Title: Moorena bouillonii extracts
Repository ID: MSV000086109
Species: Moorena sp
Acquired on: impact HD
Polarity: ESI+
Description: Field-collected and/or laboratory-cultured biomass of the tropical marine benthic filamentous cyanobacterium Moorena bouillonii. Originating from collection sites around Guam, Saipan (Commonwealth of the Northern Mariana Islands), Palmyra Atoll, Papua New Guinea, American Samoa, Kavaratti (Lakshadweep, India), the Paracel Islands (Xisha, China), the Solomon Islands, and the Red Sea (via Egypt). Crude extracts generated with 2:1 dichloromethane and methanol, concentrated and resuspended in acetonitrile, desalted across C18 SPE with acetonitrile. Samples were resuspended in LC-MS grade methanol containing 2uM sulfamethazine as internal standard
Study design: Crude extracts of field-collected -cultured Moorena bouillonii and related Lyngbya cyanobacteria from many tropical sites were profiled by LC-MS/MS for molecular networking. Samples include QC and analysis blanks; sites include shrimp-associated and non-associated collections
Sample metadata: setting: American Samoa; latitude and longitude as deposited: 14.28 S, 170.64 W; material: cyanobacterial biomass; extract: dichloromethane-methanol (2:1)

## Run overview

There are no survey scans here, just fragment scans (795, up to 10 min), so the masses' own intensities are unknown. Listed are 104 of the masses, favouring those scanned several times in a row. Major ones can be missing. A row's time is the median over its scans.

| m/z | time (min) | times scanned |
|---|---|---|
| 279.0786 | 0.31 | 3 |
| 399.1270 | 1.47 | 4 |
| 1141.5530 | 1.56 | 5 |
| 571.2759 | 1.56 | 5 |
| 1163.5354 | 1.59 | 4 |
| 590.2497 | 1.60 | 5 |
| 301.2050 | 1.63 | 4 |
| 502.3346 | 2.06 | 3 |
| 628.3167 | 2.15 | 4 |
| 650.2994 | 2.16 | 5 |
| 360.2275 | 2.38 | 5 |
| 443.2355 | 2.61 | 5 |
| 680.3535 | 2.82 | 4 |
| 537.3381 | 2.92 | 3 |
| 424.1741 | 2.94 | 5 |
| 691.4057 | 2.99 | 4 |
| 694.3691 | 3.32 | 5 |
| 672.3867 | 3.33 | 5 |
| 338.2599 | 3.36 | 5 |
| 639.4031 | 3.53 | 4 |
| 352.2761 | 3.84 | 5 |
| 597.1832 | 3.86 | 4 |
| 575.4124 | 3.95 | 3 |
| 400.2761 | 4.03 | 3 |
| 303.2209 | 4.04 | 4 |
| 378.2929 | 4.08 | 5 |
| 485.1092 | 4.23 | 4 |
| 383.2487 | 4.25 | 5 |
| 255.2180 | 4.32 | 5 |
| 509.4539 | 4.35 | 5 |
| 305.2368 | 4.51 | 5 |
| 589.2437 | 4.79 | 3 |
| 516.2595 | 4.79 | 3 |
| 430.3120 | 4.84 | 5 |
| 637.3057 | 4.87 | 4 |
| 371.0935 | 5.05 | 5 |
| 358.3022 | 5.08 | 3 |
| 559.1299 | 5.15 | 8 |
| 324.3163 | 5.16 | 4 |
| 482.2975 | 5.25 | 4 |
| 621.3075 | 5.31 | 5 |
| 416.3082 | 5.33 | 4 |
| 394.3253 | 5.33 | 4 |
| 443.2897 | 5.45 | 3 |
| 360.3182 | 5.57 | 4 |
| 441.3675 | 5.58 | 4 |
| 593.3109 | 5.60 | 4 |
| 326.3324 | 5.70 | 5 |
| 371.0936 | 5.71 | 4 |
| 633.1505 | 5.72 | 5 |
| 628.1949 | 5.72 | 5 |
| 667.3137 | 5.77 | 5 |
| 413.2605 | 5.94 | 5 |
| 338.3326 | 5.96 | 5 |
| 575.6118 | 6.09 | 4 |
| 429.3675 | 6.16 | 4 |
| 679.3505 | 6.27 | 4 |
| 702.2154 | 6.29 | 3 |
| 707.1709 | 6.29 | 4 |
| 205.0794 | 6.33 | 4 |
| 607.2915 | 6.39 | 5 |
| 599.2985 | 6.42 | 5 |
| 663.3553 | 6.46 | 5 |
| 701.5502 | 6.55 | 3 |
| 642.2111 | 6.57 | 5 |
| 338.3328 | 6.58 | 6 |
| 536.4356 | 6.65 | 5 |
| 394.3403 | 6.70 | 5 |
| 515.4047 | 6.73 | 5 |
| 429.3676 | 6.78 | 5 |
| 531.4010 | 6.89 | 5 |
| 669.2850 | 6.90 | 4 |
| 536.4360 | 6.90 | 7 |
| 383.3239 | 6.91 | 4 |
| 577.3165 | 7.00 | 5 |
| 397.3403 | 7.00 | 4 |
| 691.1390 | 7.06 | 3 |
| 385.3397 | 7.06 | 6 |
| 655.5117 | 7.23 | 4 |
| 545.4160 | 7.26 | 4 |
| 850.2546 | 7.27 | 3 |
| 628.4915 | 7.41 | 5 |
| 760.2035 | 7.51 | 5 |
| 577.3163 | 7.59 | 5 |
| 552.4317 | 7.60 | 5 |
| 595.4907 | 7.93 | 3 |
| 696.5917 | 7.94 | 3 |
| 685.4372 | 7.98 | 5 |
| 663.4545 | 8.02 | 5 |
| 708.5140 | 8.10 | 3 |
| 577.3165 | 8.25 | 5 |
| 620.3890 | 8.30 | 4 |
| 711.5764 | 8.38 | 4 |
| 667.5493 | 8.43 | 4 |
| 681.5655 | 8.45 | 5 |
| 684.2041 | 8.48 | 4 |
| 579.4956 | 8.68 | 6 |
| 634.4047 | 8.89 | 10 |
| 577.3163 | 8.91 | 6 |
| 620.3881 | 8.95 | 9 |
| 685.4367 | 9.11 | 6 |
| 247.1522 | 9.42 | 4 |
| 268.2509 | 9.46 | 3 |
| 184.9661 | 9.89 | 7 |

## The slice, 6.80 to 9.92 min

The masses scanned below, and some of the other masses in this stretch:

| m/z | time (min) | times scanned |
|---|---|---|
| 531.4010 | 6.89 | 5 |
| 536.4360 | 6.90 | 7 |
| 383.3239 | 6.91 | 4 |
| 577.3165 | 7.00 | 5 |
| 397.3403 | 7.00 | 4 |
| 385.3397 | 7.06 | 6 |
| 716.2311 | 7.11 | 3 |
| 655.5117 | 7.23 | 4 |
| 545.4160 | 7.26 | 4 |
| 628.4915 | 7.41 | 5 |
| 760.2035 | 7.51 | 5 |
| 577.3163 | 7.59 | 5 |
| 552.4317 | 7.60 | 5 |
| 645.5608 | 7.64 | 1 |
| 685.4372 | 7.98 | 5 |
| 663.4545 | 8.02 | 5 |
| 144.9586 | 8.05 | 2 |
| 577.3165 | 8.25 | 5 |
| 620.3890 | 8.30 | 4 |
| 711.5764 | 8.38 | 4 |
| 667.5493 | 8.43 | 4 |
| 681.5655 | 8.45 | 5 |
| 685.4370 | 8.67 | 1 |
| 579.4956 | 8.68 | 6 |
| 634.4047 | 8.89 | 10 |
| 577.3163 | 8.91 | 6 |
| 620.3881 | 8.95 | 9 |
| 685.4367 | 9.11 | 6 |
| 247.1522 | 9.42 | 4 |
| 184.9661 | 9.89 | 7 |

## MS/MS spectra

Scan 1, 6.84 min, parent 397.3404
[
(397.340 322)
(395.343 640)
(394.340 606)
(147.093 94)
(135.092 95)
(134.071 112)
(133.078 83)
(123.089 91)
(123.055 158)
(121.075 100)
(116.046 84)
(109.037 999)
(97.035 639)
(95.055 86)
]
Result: Small ions: 134.071 C7H8N3+, 123.055 C6H7N2O+.

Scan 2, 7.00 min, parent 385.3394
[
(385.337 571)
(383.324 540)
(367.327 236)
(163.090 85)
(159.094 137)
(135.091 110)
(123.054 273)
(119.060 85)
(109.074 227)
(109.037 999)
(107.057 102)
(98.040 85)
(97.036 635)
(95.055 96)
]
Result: Small ions: 135.091 C8H11N2+, 119.060 C7H7N2+.

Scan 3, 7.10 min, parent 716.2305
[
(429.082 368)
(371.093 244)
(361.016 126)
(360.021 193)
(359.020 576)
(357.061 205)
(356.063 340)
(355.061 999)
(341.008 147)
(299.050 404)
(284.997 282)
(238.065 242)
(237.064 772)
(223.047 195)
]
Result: Tentative formulas, best first: C33H38N3O15+, score 0.18.

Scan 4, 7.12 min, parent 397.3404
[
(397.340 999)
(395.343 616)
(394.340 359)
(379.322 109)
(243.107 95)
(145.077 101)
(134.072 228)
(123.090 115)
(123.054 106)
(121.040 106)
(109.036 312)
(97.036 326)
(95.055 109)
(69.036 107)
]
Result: Small ions: 134.072 C7H8N3+.

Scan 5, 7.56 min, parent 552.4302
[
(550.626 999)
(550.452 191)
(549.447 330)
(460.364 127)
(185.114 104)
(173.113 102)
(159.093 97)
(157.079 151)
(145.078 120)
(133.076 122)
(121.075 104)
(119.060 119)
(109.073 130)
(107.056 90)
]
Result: Small ions: 133.076 C8H9N2+, 121.075 C7H9N2+.

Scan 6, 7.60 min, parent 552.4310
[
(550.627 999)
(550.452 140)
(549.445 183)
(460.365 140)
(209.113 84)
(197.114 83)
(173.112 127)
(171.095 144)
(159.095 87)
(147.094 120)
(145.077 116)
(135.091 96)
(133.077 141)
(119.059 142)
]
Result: Small ions: 135.091 C8H11N2+, 133.077 C8H9N2+.

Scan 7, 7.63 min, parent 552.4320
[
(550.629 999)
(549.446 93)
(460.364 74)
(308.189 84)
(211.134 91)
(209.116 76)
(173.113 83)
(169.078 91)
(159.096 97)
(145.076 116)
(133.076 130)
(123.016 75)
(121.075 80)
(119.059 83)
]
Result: Small ions: 145.076 C9H9N2+, 133.076 C8H9N2+.

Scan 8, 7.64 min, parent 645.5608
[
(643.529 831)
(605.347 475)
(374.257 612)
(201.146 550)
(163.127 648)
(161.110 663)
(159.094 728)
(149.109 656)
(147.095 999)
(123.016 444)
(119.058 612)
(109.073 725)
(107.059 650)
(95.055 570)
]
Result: No annotation.

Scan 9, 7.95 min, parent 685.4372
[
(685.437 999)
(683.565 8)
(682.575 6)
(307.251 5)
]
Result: Ion formula probably C42H63NaO4P+. Another ion of the same compound would help confirm this.

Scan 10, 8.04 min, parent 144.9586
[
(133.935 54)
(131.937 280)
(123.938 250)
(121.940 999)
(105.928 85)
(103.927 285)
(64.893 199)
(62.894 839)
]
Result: Likely inorganic or metal-containing ion. Confidence 0.80.

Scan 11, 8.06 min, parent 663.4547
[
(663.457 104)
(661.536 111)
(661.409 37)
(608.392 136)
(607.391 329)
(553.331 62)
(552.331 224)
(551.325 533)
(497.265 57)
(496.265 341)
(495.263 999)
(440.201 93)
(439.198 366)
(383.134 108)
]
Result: Composition C42H64O4P+; not identified further. This scan alone may not settle the call.

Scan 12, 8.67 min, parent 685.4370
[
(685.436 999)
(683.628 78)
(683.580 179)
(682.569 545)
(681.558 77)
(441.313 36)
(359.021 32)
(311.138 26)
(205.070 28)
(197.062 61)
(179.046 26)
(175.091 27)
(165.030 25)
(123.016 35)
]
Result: Ion formula probably C42H63NaO4P+. Another ion of the same compound would help confirm this.

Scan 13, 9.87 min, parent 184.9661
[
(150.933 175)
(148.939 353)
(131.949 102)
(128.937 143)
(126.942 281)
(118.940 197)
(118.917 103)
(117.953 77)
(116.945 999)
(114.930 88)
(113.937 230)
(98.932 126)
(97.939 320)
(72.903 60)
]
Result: Likely inorganic or metal-containing ion. Confidence 0.80.

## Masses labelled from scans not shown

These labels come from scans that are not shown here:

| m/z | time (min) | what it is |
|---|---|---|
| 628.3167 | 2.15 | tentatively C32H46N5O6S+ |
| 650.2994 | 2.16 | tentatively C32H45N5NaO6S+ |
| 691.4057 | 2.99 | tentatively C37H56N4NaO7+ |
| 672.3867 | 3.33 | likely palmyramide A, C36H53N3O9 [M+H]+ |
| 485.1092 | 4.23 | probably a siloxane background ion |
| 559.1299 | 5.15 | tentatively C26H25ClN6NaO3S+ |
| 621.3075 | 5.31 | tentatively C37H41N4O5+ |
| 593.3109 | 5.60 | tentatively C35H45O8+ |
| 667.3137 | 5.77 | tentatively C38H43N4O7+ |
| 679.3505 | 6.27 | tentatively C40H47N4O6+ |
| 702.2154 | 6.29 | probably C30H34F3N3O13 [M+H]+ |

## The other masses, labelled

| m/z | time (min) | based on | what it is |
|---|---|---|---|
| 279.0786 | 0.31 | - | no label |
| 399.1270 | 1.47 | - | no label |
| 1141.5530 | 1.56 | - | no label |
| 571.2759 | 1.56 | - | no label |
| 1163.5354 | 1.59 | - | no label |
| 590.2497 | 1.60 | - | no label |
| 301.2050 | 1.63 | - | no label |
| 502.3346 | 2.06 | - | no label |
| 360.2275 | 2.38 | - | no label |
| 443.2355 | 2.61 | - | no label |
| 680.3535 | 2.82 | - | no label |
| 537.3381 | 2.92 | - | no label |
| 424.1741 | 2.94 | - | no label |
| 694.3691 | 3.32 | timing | probably [M+Na]+ of the molecule that gives 672.3867 (likely palmyramide A) |
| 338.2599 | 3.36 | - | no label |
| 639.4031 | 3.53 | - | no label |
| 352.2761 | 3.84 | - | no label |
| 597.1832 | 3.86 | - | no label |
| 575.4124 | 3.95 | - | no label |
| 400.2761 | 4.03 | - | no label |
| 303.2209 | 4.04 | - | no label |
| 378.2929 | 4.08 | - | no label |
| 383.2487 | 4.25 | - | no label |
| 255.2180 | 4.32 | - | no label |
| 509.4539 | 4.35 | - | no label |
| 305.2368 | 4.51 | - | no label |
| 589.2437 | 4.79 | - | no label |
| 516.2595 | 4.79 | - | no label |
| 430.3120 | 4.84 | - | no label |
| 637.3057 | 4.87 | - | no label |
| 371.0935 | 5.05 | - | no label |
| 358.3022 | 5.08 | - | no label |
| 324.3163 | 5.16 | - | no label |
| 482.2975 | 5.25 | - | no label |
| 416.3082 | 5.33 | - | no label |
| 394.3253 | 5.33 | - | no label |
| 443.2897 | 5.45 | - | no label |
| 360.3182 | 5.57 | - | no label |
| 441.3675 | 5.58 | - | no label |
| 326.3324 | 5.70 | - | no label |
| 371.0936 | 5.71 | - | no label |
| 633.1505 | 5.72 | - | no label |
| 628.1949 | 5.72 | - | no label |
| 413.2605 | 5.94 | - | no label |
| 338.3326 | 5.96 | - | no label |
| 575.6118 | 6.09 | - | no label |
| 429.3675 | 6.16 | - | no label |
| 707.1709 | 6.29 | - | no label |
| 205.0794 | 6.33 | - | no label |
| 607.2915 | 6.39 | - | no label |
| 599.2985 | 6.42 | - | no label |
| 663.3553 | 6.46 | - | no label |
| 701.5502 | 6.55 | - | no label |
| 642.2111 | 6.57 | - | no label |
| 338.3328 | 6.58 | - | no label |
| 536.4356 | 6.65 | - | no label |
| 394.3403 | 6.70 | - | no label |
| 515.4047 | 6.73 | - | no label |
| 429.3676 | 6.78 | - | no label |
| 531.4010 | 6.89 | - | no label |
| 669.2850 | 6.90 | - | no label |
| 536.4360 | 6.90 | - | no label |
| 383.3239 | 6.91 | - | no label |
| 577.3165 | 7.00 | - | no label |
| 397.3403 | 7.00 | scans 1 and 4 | no label |
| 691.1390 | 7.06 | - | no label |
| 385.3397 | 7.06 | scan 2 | no label |
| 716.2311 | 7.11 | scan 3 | no label |
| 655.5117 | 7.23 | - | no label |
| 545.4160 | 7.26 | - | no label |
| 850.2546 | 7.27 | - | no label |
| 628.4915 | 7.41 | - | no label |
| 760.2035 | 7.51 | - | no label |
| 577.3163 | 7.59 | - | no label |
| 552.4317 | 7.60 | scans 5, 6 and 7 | no label |
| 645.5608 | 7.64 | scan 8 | no label |
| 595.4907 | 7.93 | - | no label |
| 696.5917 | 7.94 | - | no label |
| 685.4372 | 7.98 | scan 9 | tentatively C42H63NaO4P+ |
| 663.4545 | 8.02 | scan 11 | probably C42H64O4P+ |
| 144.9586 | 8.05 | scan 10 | probably an inorganic or metal-containing ion |
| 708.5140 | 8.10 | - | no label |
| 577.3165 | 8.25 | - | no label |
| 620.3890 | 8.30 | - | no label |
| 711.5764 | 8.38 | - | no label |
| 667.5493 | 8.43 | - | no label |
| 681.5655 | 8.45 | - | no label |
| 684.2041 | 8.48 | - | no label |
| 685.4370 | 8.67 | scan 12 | tentatively C42H63NaO4P+ |
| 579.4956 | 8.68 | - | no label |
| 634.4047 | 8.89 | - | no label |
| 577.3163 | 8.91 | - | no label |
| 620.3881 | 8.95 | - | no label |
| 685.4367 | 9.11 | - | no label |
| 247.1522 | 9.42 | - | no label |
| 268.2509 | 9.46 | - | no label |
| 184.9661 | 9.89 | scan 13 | probably an inorganic or metal-containing ion |

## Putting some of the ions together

- At 3.33 min, 2 masses probably come from one molecule, likely palmyramide A (C36H53N3O9): 672.3867 [M+H]+ and 694.3691 [M+Na]+.